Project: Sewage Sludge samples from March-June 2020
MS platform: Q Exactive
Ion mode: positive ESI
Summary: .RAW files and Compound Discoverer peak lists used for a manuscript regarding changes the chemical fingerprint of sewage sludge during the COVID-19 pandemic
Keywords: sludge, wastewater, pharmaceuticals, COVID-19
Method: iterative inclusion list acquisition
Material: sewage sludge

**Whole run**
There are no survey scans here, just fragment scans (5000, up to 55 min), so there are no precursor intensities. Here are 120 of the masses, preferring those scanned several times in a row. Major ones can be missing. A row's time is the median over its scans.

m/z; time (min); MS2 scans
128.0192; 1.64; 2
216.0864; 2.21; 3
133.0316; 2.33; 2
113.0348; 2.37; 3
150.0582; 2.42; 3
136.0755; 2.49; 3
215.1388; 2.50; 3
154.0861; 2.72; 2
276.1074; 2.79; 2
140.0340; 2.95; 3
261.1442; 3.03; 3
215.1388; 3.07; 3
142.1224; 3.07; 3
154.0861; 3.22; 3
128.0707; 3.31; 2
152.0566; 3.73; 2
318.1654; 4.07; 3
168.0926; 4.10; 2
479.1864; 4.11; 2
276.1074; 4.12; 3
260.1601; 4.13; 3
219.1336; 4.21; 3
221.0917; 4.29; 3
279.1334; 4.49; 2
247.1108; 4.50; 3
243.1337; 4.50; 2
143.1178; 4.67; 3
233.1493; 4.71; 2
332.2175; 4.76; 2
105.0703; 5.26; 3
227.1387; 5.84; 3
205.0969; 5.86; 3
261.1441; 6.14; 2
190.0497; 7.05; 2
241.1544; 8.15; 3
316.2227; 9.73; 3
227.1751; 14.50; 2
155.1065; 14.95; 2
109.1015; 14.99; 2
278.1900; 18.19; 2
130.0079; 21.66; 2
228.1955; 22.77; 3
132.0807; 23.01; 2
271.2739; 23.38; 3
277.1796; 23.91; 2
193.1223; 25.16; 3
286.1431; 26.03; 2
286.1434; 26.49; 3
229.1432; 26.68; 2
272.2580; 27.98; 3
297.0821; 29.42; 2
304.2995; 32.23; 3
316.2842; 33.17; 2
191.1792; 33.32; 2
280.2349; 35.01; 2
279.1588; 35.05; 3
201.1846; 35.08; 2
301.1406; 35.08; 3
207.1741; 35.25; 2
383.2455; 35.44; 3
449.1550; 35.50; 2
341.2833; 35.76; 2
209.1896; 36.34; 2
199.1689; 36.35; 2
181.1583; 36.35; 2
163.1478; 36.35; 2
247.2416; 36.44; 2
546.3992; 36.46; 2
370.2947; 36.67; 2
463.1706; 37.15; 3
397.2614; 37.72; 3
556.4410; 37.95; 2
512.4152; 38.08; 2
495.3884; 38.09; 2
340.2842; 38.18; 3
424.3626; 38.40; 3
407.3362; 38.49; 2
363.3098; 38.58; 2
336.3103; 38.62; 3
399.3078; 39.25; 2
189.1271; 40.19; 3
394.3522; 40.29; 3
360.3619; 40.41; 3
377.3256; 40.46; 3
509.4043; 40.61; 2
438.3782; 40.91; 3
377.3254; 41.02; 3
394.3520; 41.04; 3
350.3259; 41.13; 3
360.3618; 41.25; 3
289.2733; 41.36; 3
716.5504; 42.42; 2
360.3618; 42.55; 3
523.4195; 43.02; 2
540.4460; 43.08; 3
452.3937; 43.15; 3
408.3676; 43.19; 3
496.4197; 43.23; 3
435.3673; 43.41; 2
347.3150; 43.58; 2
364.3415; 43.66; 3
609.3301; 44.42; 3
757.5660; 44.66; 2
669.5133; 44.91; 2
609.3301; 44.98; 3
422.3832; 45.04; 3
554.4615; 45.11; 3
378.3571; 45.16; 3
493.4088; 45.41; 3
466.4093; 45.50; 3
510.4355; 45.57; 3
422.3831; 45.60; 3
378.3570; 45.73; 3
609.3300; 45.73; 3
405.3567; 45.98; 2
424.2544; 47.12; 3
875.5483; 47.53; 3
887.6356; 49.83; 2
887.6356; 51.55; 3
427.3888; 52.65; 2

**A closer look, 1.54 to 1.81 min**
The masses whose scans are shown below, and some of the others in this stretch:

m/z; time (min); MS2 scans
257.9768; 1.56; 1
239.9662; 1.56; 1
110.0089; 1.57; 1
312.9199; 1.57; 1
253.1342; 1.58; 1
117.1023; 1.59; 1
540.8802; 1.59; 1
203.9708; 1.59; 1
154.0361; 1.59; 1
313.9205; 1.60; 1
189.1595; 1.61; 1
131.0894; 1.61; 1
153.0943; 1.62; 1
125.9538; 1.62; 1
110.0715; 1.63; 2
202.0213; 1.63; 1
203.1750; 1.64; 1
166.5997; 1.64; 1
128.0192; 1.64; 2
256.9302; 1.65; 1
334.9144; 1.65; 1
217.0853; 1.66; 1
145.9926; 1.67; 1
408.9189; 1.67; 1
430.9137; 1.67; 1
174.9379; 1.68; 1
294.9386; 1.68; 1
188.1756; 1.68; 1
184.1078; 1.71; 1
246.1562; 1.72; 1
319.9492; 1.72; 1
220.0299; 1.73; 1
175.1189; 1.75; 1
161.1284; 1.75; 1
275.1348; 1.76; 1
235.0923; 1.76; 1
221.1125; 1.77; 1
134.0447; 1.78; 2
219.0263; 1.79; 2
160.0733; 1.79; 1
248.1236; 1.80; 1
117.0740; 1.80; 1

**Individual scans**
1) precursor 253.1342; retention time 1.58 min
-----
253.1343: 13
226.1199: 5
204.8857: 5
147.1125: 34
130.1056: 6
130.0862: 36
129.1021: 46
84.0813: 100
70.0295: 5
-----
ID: Low-mass fragments fit 130.0862 C6H12NO2+, 84.0813 C5H10N+. Possible markers: 84.0813 (lysine or pipecolate immonium). No formula scored well. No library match.

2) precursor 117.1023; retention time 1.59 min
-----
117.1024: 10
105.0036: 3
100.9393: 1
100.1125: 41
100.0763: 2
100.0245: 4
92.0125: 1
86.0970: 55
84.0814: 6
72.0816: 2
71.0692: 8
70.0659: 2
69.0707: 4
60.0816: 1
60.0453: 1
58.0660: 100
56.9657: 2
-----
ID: The ion is C5H13N2O+. Estimated probability 0.91.
Peak assignments:
m/z 58.0660 C3H8N+ (C2H5NO lost)
m/z 117.1024 C5H13N2O+ (precursor)

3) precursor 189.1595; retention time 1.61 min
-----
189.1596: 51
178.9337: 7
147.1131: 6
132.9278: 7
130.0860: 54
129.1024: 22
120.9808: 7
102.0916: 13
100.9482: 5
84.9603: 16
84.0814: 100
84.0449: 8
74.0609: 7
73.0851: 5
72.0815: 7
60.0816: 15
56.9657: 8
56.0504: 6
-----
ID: The ion is C9H21N2O2+. Estimated probability 1.00.
Peak assignments:
m/z 56.0504 C3H6N+
m/z 60.0816 C3H10N+
m/z 72.0815 C4H10N+
m/z 74.0609 C3H8NO+
m/z 84.0449 C4H6NO+
m/z 84.0814 C5H10N+
m/z 102.0916 C5H12NO+ (C4H9NO lost)
m/z 129.1024 C6H13N2O+ (C3H8O lost)
m/z 130.0860 C6H12NO2+ (C3H9N lost)
m/z 147.1131 C6H15N2O2+ (C3H6 lost)
m/z 189.1596 C9H21N2O2+ (precursor)

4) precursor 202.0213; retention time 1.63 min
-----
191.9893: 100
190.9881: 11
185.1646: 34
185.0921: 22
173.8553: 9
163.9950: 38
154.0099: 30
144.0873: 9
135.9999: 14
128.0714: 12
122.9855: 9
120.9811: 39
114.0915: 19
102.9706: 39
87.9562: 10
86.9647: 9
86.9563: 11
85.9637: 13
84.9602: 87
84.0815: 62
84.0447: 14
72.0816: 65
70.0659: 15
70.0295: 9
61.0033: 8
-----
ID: No formula scored well. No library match.

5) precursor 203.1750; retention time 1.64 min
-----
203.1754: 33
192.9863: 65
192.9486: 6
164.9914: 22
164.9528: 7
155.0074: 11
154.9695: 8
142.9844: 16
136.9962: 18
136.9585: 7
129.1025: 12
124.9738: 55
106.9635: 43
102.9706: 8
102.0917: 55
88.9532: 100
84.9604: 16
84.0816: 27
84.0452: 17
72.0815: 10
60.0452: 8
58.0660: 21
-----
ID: Ion formula probably C10H23N2O2+. A better scan would help confirm this. Much of the strong signal is not assigned to this ion.

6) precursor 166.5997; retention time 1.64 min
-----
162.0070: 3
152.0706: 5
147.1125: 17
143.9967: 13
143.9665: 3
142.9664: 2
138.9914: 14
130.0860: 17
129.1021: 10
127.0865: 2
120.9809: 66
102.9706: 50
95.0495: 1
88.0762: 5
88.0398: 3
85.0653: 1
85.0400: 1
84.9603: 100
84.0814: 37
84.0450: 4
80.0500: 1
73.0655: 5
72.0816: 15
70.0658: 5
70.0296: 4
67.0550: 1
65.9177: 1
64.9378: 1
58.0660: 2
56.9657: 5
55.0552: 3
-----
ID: No formula scored well. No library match.

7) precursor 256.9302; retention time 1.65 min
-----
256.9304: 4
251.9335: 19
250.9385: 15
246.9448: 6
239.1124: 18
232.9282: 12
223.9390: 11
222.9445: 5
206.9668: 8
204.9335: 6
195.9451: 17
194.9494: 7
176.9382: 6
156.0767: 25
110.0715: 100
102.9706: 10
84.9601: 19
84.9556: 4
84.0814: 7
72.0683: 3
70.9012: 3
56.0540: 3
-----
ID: Reads as inorganic or metal-containing ion. Estimated probability 0.65.

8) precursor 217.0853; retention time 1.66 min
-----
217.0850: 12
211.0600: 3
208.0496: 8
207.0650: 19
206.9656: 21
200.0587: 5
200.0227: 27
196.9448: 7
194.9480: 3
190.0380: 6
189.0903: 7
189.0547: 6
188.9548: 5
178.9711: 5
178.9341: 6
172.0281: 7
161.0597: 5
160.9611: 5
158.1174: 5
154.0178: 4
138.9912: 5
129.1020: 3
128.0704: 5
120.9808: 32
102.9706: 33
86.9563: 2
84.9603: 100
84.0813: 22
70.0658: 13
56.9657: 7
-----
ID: Low-mass fragments fit 84.0813 C5H10N+, 70.0658 C4H8N+. Possible markers: 84.0813 (lysine or pipecolate immonium). No formula scored well. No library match.

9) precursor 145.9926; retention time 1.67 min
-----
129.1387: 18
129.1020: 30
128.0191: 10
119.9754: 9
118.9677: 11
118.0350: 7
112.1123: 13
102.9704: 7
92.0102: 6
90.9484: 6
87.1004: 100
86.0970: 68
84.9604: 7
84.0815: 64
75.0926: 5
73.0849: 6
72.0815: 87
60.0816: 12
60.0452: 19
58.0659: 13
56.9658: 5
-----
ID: No formula scored well. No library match.

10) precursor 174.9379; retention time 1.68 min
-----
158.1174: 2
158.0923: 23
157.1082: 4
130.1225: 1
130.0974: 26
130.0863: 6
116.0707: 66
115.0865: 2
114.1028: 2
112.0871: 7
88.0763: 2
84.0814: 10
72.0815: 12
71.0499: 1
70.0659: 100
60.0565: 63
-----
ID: No formula scored well. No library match.

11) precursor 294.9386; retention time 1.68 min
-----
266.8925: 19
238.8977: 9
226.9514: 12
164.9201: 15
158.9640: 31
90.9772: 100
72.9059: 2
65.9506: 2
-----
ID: Reads as salt cluster ion. Estimated probability 0.80.

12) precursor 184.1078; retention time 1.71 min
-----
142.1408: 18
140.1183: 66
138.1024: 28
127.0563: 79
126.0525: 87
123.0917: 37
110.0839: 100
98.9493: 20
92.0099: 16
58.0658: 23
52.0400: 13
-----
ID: Precursor loses CO2 to 140.1183, CH2O2 to 138.1024. Low-mass fragments fit 140.1183 C7H14N3+, 123.0917 C7H11N2+. No formula scored well. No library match.

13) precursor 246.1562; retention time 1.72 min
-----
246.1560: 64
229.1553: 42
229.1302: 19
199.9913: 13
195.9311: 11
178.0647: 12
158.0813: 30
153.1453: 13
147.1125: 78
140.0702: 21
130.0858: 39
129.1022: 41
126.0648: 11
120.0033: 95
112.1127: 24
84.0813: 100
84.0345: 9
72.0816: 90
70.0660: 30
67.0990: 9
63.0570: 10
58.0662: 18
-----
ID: Precursor loses NH3 to 229.1302. Low-mass fragments fit 129.1022 C6H13N2O+. No formula scored well. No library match.

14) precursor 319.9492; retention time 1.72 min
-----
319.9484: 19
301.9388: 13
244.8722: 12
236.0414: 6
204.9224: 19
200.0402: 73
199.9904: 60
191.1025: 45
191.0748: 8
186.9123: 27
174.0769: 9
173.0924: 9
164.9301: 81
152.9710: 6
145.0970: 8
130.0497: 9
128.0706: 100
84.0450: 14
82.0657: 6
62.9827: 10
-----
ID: Low-mass fragments fit 84.0450 C4H6NO+, 82.0657 C5H8N+. No formula scored well. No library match.

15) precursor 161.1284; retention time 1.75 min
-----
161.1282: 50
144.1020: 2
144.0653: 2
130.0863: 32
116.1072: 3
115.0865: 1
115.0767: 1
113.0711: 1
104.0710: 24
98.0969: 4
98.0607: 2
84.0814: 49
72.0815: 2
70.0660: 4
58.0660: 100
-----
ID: The ion is C7H17N2O2+. Estimated probability 1.00.
Peak assignments:
m/z 58.0660 C3H8N+
m/z 84.0814 C5H10N+ (C2H7NO2 lost)
m/z 104.0710 C4H10NO2+ (C3H7N lost)
m/z 130.0863 C6H12NO2+ (CH5N lost)
m/z 161.1282 C7H17N2O2+ (precursor)

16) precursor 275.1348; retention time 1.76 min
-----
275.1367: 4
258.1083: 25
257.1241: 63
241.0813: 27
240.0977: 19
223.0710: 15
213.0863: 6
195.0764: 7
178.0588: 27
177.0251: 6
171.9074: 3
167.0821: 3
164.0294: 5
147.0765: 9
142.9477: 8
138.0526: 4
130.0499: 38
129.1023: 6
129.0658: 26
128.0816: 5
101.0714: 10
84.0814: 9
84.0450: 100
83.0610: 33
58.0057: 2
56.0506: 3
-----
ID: Likely formula C10H18N4O5 ([M+H]+, ion C10H19N4O5+). Estimated probability 0.97.
Candidates for C10H18N4O5 [M+H]+, with the chance of each:
H-Gln-Gln-OH, NC(=O)CCC(N)C(=O)NC(CCC(N)=O)C(=O)O 0.17
Glutaminyl-Gamma-glutamate, NC(=O)CCC(N)C(=O)NC(=O)CCC(N)C(=O)O 0.03
something else 0.80
Peak assignments:
m/z 83.0610 C4H7N2+
m/z 84.0450 C4H6NO+
m/z 84.0814 C5H10N+
m/z 101.0714 C4H9N2O+
m/z 128.0816 C5H10N3O+
m/z 129.0658 C5H9N2O2+
m/z 129.1023 C6H13N2O+
m/z 130.0499 C5H8NO3+
m/z 147.0765 C5H11N2O3+
m/z 195.0764 C9H11N2O3+
m/z 240.0977 C10H14N3O4+ (H2O + NH3 lost)
m/z 258.1083 C10H16N3O5+ (NH3 lost)
m/z 275.1367 C10H19N4O5+ (precursor)

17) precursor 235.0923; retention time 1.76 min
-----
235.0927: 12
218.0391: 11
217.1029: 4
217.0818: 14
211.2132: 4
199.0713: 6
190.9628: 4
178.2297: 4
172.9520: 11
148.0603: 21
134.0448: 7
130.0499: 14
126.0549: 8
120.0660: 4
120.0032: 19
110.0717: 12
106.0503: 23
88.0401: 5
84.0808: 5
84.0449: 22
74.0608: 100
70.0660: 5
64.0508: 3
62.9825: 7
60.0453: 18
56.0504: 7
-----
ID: Likely formula C8H14N2O6 ([M+H]+, ion C8H15N2O6+). Estimated probability 0.98. Class: Carboxylic acids and derivatives.
Candidates for C8H14N2O6 [M+H]+, with the chance of each:
Thr-Asp, CC(O)C(N)C(=O)NC(CC(=O)O)C(=O)O 0.17
something else 0.83
Peak assignments:
m/z 56.0504 C3H6N+
m/z 60.0453 C2H6NO+
m/z 70.0660 C4H8N+
m/z 74.0608 C3H8NO+
m/z 84.0449 C4H6NO+
m/z 84.0808 C5H10N+
m/z 88.0401 C3H6NO2+
m/z 106.0503 C3H8NO3+
m/z 120.0660 C4H10NO3+
m/z 126.0549 C6H8NO2+
m/z 130.0499 C5H8NO3+
m/z 134.0448 C4H8NO4+
m/z 148.0603 C5H10NO4+ (C3H5NO2 lost)
m/z 199.0713 C8H11N2O4+ (2 H2O lost)
m/z 217.0818 C8H13N2O5+ (H2O lost)
m/z 235.0927 C8H15N2O6+ (precursor)

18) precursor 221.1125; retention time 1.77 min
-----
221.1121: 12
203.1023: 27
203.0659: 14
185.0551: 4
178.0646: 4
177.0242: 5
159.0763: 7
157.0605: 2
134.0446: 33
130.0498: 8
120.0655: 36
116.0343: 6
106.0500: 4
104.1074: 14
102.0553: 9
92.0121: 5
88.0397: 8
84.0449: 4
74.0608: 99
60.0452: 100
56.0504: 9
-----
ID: Likely formula C8H16N2O5 ([M+H]+, ion C8H17N2O5+). Estimated probability 0.97. Class: Carboxylic acids and derivatives.
Candidates for C8H16N2O5 [M+H]+, with the chance of each:
threonyl-threonine, CC(O)C(N)C(=O)NC(C(=O)O)C(C)O 0.31
something else 0.69
Peak assignments:
m/z 56.0504 C3H6N+
m/z 60.0452 C2H6NO+
m/z 74.0608 C3H8NO+
m/z 88.0397 C3H6NO2+
m/z 102.0553 C4H8NO2+
m/z 104.1074 C5H14NO+
m/z 116.0343 C4H6NO3+
m/z 120.0655 C4H10NO3+
m/z 130.0498 C5H8NO3+ (C3H9NO2 lost)
m/z 134.0446 C4H8NO4+ (C4H9NO lost)
m/z 159.0763 C6H11N2O3+ (C2H6O2 lost)
m/z 203.1023 C8H15N2O4+ (H2O lost)
m/z 221.1121 C8H17N2O5+ (precursor)

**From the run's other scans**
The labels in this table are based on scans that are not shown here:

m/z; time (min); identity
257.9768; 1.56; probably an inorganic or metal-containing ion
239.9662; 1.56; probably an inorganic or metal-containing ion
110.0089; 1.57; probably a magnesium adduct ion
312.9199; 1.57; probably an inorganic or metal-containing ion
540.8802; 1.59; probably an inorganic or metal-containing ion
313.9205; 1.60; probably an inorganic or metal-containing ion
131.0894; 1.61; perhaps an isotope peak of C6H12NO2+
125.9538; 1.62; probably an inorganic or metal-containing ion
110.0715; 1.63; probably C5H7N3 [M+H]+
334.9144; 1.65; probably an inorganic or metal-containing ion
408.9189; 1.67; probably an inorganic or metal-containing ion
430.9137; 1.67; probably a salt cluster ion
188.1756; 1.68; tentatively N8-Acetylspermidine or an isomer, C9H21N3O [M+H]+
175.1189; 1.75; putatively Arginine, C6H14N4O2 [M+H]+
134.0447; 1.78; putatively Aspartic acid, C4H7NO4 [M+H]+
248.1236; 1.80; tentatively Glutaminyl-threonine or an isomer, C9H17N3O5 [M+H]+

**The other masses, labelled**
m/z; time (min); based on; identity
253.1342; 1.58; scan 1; no label
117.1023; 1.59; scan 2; C5H13N2O+
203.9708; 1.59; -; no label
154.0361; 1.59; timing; probably [M+2Na-H]+ of the molecule that gives 110.0715 (C5H7N3)
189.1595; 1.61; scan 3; C9H21N2O2+
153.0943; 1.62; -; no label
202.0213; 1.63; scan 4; no label
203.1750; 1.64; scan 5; tentatively C10H23N2O2+ (the spectrum may be mixed)
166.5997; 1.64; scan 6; no label
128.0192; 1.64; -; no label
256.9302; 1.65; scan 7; probably an inorganic or metal-containing ion
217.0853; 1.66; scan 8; no label
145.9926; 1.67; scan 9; no label
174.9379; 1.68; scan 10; no label
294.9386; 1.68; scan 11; probably a salt cluster ion
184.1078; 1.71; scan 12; no label
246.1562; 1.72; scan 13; no label
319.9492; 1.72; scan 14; no label
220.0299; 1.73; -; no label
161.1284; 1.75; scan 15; C7H17N2O2+
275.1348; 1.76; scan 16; probably C10H18N4O5 [M+H]+
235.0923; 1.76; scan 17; probably C8H14N2O6 [M+H]+
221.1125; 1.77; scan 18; probably C8H16N2O5 [M+H]+
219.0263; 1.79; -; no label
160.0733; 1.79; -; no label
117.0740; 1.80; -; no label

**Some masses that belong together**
- At 1.63 min, 2 masses probably come from one molecule, C5H7N3: 110.0715 [M+H]+ and 154.0361 [M+2Na-H]+.